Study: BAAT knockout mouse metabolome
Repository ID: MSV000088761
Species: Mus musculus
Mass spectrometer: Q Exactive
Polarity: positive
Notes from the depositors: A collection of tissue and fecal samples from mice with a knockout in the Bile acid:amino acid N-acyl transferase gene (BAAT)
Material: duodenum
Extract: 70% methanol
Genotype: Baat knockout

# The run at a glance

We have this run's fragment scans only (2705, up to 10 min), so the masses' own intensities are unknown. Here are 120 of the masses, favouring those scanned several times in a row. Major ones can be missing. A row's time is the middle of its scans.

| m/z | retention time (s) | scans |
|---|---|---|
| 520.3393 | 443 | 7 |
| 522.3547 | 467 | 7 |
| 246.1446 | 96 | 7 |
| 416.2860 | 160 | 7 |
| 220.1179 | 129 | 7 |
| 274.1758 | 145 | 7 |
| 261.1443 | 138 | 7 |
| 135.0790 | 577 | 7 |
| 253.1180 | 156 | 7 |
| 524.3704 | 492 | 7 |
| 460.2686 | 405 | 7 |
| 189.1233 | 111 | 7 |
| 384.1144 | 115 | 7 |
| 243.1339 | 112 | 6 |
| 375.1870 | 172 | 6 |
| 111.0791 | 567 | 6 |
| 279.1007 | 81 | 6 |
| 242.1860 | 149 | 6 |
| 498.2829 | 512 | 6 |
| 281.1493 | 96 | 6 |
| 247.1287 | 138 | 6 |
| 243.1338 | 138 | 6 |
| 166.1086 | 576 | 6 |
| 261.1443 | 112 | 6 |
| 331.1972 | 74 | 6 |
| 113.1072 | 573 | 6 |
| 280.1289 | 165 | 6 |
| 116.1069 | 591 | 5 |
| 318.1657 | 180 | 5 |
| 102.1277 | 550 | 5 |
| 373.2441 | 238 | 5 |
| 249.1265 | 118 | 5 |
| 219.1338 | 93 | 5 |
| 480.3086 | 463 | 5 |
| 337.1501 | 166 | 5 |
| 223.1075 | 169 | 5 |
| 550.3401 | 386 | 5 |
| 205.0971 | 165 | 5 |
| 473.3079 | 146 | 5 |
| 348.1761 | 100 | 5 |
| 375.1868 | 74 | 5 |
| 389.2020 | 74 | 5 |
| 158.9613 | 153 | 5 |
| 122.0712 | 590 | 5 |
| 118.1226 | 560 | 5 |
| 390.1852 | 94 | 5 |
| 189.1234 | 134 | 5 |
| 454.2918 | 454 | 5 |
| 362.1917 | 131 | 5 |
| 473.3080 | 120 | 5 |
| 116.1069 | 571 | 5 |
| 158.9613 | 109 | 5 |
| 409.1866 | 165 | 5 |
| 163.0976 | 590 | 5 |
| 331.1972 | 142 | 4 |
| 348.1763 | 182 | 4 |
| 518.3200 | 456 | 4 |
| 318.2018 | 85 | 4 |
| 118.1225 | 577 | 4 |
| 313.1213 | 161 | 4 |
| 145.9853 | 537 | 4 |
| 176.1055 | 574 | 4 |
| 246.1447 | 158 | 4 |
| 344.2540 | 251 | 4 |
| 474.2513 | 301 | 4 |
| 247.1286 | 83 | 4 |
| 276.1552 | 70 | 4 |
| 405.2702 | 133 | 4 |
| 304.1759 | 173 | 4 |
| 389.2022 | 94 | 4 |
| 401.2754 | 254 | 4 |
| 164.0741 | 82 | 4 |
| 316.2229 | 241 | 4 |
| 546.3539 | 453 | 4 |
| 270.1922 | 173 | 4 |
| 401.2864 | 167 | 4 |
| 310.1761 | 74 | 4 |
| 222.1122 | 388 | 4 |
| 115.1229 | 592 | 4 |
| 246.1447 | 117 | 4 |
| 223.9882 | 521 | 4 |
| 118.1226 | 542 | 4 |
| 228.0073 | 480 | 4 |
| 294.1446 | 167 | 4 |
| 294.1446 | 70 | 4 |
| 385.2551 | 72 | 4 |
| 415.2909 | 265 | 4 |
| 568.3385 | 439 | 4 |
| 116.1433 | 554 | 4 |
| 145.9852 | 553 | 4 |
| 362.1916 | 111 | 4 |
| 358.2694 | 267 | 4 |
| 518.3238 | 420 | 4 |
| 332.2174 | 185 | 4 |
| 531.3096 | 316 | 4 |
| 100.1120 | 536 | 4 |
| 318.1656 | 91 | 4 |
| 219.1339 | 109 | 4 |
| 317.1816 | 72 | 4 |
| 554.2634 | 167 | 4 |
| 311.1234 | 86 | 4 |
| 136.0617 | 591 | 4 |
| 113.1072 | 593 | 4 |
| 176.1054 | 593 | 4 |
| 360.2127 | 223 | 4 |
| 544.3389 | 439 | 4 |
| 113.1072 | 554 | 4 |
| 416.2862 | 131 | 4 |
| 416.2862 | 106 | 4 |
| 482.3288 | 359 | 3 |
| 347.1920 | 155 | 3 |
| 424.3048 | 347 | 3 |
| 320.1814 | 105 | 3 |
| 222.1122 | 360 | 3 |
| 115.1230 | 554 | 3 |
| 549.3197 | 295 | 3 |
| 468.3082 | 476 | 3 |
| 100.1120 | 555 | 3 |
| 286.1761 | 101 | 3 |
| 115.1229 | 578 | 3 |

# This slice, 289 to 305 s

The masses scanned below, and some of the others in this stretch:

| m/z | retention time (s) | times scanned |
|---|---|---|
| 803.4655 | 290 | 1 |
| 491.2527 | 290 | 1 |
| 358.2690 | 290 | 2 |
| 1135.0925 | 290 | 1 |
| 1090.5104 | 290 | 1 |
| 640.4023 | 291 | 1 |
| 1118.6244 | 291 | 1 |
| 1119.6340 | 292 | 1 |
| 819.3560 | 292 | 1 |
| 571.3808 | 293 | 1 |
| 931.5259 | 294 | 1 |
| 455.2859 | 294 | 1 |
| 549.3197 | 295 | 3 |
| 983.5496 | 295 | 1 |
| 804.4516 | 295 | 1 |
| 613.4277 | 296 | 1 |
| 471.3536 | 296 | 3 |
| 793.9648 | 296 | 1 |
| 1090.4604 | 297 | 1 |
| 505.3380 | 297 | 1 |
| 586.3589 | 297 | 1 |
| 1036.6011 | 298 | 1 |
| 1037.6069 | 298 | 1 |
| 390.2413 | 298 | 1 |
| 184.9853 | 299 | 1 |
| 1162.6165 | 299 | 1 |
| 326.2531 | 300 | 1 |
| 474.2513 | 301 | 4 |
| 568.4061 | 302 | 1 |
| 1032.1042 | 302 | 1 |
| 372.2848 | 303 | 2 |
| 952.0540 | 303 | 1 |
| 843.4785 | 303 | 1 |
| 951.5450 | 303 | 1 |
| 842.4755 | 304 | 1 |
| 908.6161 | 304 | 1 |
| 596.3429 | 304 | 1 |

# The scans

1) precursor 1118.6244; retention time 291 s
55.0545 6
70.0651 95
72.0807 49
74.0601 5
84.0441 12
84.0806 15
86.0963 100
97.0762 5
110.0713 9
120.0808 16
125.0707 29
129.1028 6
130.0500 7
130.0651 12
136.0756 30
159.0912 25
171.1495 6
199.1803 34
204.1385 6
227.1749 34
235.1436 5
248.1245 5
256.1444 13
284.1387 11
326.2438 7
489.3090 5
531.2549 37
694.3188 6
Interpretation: C56H84N11O13+; most likely C56H83N11O13 as [M+H]+. No structure assigned. Likely class: Polypeptides.
Peaks:
- m/z 55.0545 C4H7+
- m/z 70.0651 C4H8N+
- m/z 72.0807 C4H10N+
- m/z 74.0601 C3H8NO+
- m/z 84.0441 C4H6NO+
- m/z 84.0806 C5H10N+
- m/z 86.0963 C5H12N+
- m/z 97.0762 C5H9N2+
- m/z 110.0713 C5H8N3+
- m/z 120.0808 C8H10N+
- m/z 125.0707 C6H9N2O+
- m/z 129.1028 C6H13N2O+
- m/z 130.0500 C5H8NO3+
- m/z 130.0651 C9H8N+
- m/z 136.0756 C8H10NO+
- m/z 159.0912 C10H11N2+
- m/z 171.1495 C9H19N2O+
- m/z 199.1803 C11H23N2O+
- m/z 204.1385 C13H18NO+
- m/z 227.1749 C12H23N2O2+
- m/z 235.1436 C13H19N2O2+
- m/z 256.1444 C15H18N3O+
- m/z 284.1387 C16H18N3O2+
- m/z 326.2438 C17H32N3O3+
Chance of each structure for C56H83N11O13 [M+H]+:
- CC(C)CC(N)C(=O)NC(CC(C)C)C(=O)NC(C(=O)NC(C(=O)NC(Cc1ccc(O)cc1)C(=O)N1CCCC1C(=O)NC(Cc1c[nH]c2ccccc12)C(=O)NC(C(=O)NC(CCC(N)=O)C(=O)O)C(C)O)C(C)C)C(C)C (in silico): 0.16
- none of these: 0.84

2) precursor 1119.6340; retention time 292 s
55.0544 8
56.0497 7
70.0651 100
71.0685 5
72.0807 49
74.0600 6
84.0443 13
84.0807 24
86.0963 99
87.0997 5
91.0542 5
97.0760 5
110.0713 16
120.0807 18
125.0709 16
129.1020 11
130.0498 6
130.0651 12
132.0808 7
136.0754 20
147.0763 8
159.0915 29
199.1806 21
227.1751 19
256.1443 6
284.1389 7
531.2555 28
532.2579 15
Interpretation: Fragments with one fitting formula: 159.0915 C10H11N2+, 147.0763 C5H11N2O3+, 136.0754 C8H10NO+, 132.0808 C9H10N+, 130.0651 C9H8N+, 130.0498 C5H8NO3+, 129.1020 C6H13N2O+, 125.0709 C6H9N2O+, 120.0807 C8H10N+, 110.0713 C5H8N3+, 86.0963 C5H12N+, 84.0807 C5H10N+, 84.0443 C4H6NO+, 74.0600 C3H8NO+, 72.0807 C4H10N+, 70.0651 C4H8N+, 56.0497 C3H6N+, 55.0544 C4H7+. Possible markers: 159.0915 (tryptophan immonium), 136.0754 (tyrosine immonium), 120.0807 (phenylalanine immonium). No formula scored well. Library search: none.

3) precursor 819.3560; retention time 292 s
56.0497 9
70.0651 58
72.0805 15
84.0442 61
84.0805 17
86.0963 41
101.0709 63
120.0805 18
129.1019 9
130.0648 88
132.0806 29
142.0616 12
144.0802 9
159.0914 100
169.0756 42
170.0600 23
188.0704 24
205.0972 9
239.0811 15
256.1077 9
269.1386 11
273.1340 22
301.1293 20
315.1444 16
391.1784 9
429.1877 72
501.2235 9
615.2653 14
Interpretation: Fragments with one fitting formula: 159.0914 C10H11N2+, 144.0802 C10H10N+, 132.0806 C9H10N+, 130.0648 C9H8N+, 129.1019 C6H13N2O+, 120.0805 C8H10N+, 101.0709 C4H9N2O+, 86.0963 C5H12N+, 84.0805 C5H10N+, 84.0442 C4H6NO+, 72.0805 C4H10N+, 70.0651 C4H8N+, 56.0497 C3H6N+. Possible markers: 159.0914 (tryptophan immonium), 130.0648 (indole methylene), 120.0805 (phenylalanine immonium). No formula scored well. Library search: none.

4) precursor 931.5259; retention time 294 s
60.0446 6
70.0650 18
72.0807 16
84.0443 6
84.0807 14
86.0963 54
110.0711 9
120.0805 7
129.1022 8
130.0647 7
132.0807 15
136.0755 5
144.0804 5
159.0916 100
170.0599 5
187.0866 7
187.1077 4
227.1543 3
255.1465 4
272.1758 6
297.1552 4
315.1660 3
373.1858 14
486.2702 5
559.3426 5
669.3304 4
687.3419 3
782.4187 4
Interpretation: C44H71N10O12+; most likely C44H70N10O12 as [M+H]+. No structure assigned.
Peaks:
- m/z 60.0446 C2H6NO+
- m/z 70.0650 C4H8N+
- m/z 72.0807 C4H10N+
- m/z 84.0443 C4H6NO+
- m/z 84.0807 C5H10N+
- m/z 86.0963 C5H12N+
- m/z 110.0711 C5H8N3+
- m/z 120.0805 C8H10N+
- m/z 129.1022 C6H13N2O+
- m/z 130.0647 C9H8N+
- m/z 132.0807 C9H10N+
- m/z 136.0755 C8H10NO+
- m/z 144.0804 C10H10N+
- m/z 159.0916 C10H11N2+
- m/z 170.0599 C11H8NO+
- m/z 187.0866 C11H11N2O+
- m/z 187.1077 C8H15N2O3+
- m/z 272.1758 C16H22N3O+
- m/z 669.3304 C27H45N10O10+
Chance of each structure for C44H70N10O12 [M+H]+:
- CC(C)CC(NC(=O)C(CC(C)C)NC(=O)C(CO)NC(=O)CNC(=O)CNC(=O)C(CC(C)C)NC(=O)C(Cc1c[nH]c2ccccc12)NC(=O)C(NC(=O)C(N)CO)C(C)C)C(=O)O: 0.16
- none of these: 0.84

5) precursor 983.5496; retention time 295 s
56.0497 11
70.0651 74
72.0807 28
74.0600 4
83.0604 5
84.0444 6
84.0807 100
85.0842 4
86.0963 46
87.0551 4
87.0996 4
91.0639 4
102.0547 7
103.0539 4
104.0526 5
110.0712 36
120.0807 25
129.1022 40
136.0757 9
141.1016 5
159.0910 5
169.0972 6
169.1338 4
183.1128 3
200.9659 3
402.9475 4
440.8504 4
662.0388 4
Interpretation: Fragments with one fitting formula: 169.0972 C8H13N2O2+, 159.0910 C10H11N2+, 136.0757 C8H10NO+, 129.1022 C6H13N2O+, 120.0807 C8H10N+, 110.0712 C5H8N3+, 102.0547 C4H8NO2+, 86.0963 C5H12N+, 84.0807 C5H10N+, 84.0444 C4H6NO+, 72.0807 C4H10N+, 70.0651 C4H8N+, 56.0497 C3H6N+. Possible markers: 120.0807 (phenylalanine immonium), 110.0712 (histidine immonium), 86.0963 (leucine or isoleucine immonium). No formula scored well. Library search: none.

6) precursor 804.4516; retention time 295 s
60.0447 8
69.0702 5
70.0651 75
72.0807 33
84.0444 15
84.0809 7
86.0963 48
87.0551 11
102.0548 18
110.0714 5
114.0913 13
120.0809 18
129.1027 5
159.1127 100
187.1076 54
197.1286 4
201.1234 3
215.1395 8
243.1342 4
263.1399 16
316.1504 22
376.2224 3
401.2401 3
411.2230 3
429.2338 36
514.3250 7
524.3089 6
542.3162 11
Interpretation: Ion formula probably C39H62N7O11+.
Peaks:
- m/z 60.0447 C2H6NO+
- m/z 69.0702 C5H9+
- m/z 70.0651 C4H8N+
- m/z 72.0807 C4H10N+
- m/z 84.0444 C4H6NO+
- m/z 84.0809 C5H10N+
- m/z 86.0963 C5H12N+
- m/z 87.0551 C3H7N2O+
- m/z 102.0548 C4H8NO2+
- m/z 110.0714 C5H8N3+
- m/z 114.0913 C6H12NO+
- m/z 120.0809 C8H10N+
- m/z 129.1027 C6H13N2O+
- m/z 159.1127 C7H15N2O2+
- m/z 187.1076 C8H15N2O3+
- m/z 197.1286 C10H17N2O2+
- m/z 215.1395 C10H19N2O3+
- m/z 542.3162 C25H44N5O8+
Chance of each structure for C39H61N7O11 [M+H]+:
- CCC(C)C(NC(=O)C(CCC(=O)O)NC(=O)C(NC(=O)C(N)CO)C(C)C)C(=O)NC(C(=O)N1CCCC1C(=O)NC(Cc1ccccc1)C(=O)O)C(C)CC (in silico): 0.12
- none of these: 0.88

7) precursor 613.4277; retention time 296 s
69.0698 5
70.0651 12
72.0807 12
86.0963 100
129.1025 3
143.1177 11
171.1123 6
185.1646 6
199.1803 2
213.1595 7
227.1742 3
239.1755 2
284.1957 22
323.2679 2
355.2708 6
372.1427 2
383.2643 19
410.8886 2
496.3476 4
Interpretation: Ion formula probably C30H57N6O7+. A better scan would help confirm this.
Peaks:
- m/z 69.0698 C5H9+
- m/z 70.0651 C4H8N+
- m/z 72.0807 C4H10N+
- m/z 86.0963 C5H12N+
- m/z 143.1177 C7H15N2O+
- m/z 171.1123 C8H15N2O2+
- m/z 185.1646 C10H21N2O+
- m/z 213.1595 C11H21N2O2+
- m/z 284.1957 C14H26N3O3+
- m/z 355.2708 C18H35N4O3+
- m/z 383.2643 C19H35N4O4+
- m/z 496.3476 C25H46N5O5+ (loss of C5H11NO2)

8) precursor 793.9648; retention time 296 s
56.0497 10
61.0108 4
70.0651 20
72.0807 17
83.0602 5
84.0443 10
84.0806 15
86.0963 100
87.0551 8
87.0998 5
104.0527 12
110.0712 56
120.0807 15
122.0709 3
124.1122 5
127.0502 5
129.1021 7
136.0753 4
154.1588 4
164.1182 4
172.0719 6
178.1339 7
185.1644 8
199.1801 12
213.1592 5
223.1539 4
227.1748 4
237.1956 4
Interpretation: Fragments with one fitting formula: 129.1021 C6H13N2O+, 127.0502 C5H7N2O2+, 120.0807 C8H10N+, 110.0712 C5H8N3+, 87.0551 C3H7N2O+, 86.0963 C5H12N+, 84.0806 C5H10N+, 84.0443 C4H6NO+, 83.0602 C4H7N2+, 72.0807 C4H10N+, 70.0651 C4H8N+, 56.0497 C3H6N+. Possible markers: 110.0712 (histidine immonium), 86.0963 (leucine or isoleucine immonium), 70.0651 (proline immonium). No formula scored well. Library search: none.

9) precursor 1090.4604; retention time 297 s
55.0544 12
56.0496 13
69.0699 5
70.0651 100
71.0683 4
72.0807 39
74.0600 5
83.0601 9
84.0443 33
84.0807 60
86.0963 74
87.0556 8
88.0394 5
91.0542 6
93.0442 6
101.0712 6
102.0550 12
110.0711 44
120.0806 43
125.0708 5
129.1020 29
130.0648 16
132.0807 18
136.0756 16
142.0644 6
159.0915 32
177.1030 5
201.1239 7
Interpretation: Fragments with one fitting formula: 159.0915 C10H11N2+, 142.0644 C10H8N+, 136.0756 C8H10NO+, 132.0807 C9H10N+, 130.0648 C9H8N+, 129.1020 C6H13N2O+, 120.0806 C8H10N+, 110.0711 C5H8N3+, 102.0550 C4H8NO2+, 101.0712 C4H9N2O+, 93.0442 C5H5N2+, 91.0542 C7H7+, 87.0556 C3H7N2O+, 86.0963 C5H12N+, 84.0807 C5H10N+, 84.0443 C4H6NO+, 83.0601 C4H7N2+, 72.0807 C4H10N+, 70.0651 C4H8N+, 69.0699 C5H9+, 56.0496 C3H6N+, 55.0544 C4H7+. Possible markers: 159.0915 (tryptophan immonium), 136.0756 (tyrosine immonium), 130.0648 (indole methylene). No formula scored well. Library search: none.

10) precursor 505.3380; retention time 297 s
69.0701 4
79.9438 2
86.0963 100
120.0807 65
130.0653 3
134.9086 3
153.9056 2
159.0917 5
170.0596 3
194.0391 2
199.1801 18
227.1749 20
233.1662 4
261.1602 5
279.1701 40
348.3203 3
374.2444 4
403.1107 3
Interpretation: Tentatively CC(C)CC(N)C(=O)NC(CC(C)C)C(=O)NC(CC(C)C)C(=O)NC(Cc1ccccc1)C(=O)O or a related isomer (C27H44N4O5, [M+H]+). Likely class: Polypeptides.
Peaks:
- m/z 69.0701 C5H9+
- m/z 86.0963 C5H12N+
- m/z 120.0807 C8H10N+
- m/z 159.0917 C10H11N2+
- m/z 199.1801 C11H23N2O+
- m/z 227.1749 C12H23N2O2+
- m/z 261.1602 C15H21N2O2+
- m/z 279.1701 C15H23N2O3+
- m/z 374.2444 C21H32N3O3+ (loss of C6H13NO2)
Chance of each structure for C27H44N4O5 [M+H]+:
- CC(C)CC(N)C(=O)NC(CC(C)C)C(=O)NC(CC(C)C)C(=O)NC(Cc1ccccc1)C(=O)O: 0.15
- CCC(C)C(N)C(=O)NC(C(=O)NC(C(=O)NC(Cc1ccccc1)C(=O)O)C(C)CC)C(C)CC: 0.06
- none of these: 0.79

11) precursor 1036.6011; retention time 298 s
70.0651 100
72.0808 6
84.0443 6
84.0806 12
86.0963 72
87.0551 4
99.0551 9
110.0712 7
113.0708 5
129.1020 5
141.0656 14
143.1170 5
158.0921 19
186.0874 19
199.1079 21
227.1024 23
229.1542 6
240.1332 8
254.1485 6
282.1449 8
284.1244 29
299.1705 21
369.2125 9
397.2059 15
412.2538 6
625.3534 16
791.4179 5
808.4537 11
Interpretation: Fragments with one fitting formula: 158.0921 C6H12N3O2+, 141.0656 C6H9N2O2+, 110.0712 C5H8N3+, 99.0551 C4H7N2O+, 86.0963 C5H12N+, 84.0806 C5H10N+, 84.0443 C4H6NO+, 72.0808 C4H10N+, 70.0651 C4H8N+. Possible markers: 86.0963 (leucine or isoleucine immonium), 70.0651 (proline immonium). No formula scored well. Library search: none.

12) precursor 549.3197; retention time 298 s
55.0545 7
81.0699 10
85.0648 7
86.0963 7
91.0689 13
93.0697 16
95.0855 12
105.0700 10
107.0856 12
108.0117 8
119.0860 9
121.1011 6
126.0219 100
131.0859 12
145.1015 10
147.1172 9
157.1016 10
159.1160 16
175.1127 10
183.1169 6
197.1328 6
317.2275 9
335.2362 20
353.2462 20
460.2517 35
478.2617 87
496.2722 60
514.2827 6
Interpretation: C26H49N2O8S+; most likely C26H45NO8S as [M+NH4]+. No structure assigned. Likely class: Steroids and steroid derivatives.
Peaks:
- m/z 55.0545 C4H7+
- m/z 81.0699 C6H9+
- m/z 85.0648 C5H9O+
- m/z 86.0963 C5H12N+
- m/z 93.0697 C7H9+
- m/z 95.0855 C7H11+
- m/z 105.0700 C8H9+
- m/z 107.0856 C8H11+
- m/z 108.0117 C2H6NO2S+
- m/z 119.0860 C9H11+
- m/z 121.1011 C9H13+
- m/z 126.0219 C2H8NO3S+
- m/z 131.0859 C10H11+
- m/z 145.1015 C11H13+
- m/z 147.1172 C11H15+
- m/z 157.1016 C12H13+
- m/z 159.1160 C12H15+
- m/z 183.1169 C14H15+
- m/z 197.1328 C15H17+
- m/z 460.2517 C26H38NO4S+
- m/z 478.2617 C26H40NO5S+
- m/z 496.2722 C26H42NO6S+ (loss of 2 H2O + NH3)
- m/z 514.2827 C26H44NO7S+ (loss of H2O + NH3)
Chance of each structure for C26H45NO8S [M+NH4]+:
- CC(CCC(=O)NCCS(=O)(=O)O)C1CCC2(O)C3C(O)CC4CC(O)CC(O)C4(C)C3CCC12C: 0.07
- CC(CCC(=O)NCCS(=O)(=O)O)C1CCC2C3C(O)CC4C(O)C(O)CCC4(C)C3CC(O)C12C: 0.04
- none of these: 0.89

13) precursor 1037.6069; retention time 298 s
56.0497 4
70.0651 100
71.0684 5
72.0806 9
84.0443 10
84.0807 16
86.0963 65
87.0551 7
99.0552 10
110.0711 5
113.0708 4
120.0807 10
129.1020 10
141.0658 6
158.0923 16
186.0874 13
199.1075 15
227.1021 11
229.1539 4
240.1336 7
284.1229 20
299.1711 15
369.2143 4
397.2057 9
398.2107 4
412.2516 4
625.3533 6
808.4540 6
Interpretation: Fragments with one fitting formula: 158.0923 C6H12N3O2+, 141.0658 C6H9N2O2+, 129.1020 C6H13N2O+, 120.0807 C8H10N+, 99.0552 C4H7N2O+, 87.0551 C3H7N2O+, 86.0963 C5H12N+, 84.0807 C5H10N+, 84.0443 C4H6NO+, 72.0806 C4H10N+, 70.0651 C4H8N+. Possible markers: 86.0963 (leucine or isoleucine immonium), 84.0807 (lysine or pipecolate immonium), 70.0651 (proline immonium). No formula scored well. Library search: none.

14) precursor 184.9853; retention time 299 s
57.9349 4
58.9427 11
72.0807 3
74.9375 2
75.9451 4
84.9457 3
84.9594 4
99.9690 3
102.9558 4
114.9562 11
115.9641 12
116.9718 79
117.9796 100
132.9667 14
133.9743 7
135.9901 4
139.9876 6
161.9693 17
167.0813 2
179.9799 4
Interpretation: Reads as inorganic or metal-containing ion.

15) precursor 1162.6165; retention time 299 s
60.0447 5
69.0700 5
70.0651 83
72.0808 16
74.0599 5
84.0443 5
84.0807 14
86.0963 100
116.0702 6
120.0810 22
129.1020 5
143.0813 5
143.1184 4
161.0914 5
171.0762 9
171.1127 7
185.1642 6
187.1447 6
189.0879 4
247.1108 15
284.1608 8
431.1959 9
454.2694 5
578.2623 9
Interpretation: Fragments with one fitting formula: 171.1127 C8H15N2O2+, 171.0762 C7H11N2O3+, 161.0914 C6H13N2O3+, 143.0813 C6H11N2O2+, 129.1020 C6H13N2O+, 120.0810 C8H10N+, 116.0702 C5H10NO2+, 86.0963 C5H12N+, 84.0807 C5H10N+, 72.0808 C4H10N+, 70.0651 C4H8N+. Possible markers: 120.0810 (phenylalanine immonium), 86.0963 (leucine or isoleucine immonium), 70.0651 (proline immonium). No formula scored well. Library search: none.

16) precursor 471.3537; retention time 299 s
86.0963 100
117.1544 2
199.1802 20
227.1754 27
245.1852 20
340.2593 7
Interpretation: C24H47N4O5+; most likely C24H46N4O5 as [M+H]+. No structure assigned.
Peaks:
- m/z 86.0963 C5H12N+
- m/z 199.1802 C11H23N2O+
- m/z 227.1754 C12H23N2O2+
- m/z 245.1852 C12H25N2O3+
- m/z 340.2593 C18H34N3O3+ (loss of C6H13NO2)

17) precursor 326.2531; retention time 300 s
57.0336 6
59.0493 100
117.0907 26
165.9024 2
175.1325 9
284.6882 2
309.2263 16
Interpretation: [M+NH4]+ of C15H32O6, probably PPG (5), CC(O)COC(C)COC(C)COC(C)COC(C)CO. Likely class: Organooxygen compounds.
Peaks:
- m/z 57.0336 C3H5O+
- m/z 59.0493 C3H7O+
- m/z 117.0907 C6H13O2+
- m/z 175.1325 C9H19O3+
- m/z 309.2263 C15H33O6+ (loss of NH3)
Chance of each structure for C15H32O6 [M+NH4]+:
- PPG (5), CC(O)COC(C)COC(C)COC(C)COC(C)CO: 0.71
- OCCCOCCCOCCCOCCCOCCCO: 0.09
- CC(O)COCC(C)OC(C)COCC(C)OC(C)CO: 0.03
- none of these: 0.17

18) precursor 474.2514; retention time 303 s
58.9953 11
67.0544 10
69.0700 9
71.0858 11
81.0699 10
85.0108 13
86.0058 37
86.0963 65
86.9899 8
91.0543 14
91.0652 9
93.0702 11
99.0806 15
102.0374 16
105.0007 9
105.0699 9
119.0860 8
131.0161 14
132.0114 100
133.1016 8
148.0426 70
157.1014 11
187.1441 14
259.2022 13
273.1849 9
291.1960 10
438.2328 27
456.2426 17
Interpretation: Composition C23H40NO7S+; not identified further.
Peaks:
- m/z 58.9953 C2H3S+
- m/z 67.0544 C5H7+
- m/z 69.0700 C5H9+
- m/z 71.0858 C5H11+
- m/z 81.0699 C6H9+
- m/z 85.0108 C4H5S+
- m/z 86.0058 C3H4NS+
- m/z 86.0963 C5H12N+
- m/z 86.9899 C3H3OS+
- m/z 91.0543 C7H7+
- m/z 93.0702 C7H9+
- m/z 99.0806 C6H11O+
- m/z 102.0374 C4H8NS+
- m/z 105.0007 C3H5O2S+
- m/z 105.0699 C8H9+
- m/z 119.0860 C9H11+
- m/z 131.0161 C5H7O2S+
- m/z 132.0114 C4H6NO2S+
- m/z 133.1016 C10H13+
- m/z 148.0426 C5H10NO2S+
- m/z 157.1014 C12H13+
- m/z 273.1849 C18H25O2+
- m/z 291.1960 C18H27O3+ (loss of C5H13NO4S)
- m/z 456.2426 C23H38NO6S+ (loss of H2O)

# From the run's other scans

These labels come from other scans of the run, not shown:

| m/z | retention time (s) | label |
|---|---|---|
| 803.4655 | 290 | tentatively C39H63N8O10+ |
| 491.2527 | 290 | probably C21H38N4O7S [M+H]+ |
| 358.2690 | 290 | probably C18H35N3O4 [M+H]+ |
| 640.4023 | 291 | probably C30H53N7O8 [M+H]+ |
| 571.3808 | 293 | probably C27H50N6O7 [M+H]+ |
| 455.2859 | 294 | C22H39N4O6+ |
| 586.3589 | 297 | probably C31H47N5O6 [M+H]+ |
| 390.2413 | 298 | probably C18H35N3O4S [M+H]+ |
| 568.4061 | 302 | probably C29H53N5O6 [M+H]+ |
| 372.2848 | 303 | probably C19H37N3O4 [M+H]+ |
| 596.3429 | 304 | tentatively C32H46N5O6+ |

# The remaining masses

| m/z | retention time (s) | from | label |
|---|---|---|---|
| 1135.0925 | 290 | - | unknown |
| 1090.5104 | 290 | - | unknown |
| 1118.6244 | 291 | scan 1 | probably C56H83N11O13 [M+H]+ |
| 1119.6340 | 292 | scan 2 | unknown |
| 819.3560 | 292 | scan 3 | unknown |
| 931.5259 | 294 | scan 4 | probably C44H70N10O12 [M+H]+ |
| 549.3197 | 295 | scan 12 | probably C26H45NO8S [M+NH4]+ |
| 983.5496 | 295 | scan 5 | unknown |
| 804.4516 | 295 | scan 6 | tentatively C39H62N7O11+ |
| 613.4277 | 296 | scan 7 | tentatively C30H57N6O7+ |
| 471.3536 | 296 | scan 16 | probably C24H46N4O5 [M+H]+ |
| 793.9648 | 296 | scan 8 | unknown |
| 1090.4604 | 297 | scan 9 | unknown |
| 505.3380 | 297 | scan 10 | tentatively CC(C)CC(N)C(=O)NC(CC(C)C)C(=O)NC(CC(C)C)C(=O)NC(Cc1ccccc1)C(=O)O or an isomer, C27H44N4O5 [M+H]+ |
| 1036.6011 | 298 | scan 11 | unknown |
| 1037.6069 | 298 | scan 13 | unknown |
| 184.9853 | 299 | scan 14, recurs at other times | probably an inorganic or metal-containing ion (perhaps background, or a peak's tail) |
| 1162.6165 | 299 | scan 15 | unknown |
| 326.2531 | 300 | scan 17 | likely PPG (5), C15H32O6 [M+NH4]+, usually a lab contaminant |
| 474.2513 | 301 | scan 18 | C23H40NO7S+ |
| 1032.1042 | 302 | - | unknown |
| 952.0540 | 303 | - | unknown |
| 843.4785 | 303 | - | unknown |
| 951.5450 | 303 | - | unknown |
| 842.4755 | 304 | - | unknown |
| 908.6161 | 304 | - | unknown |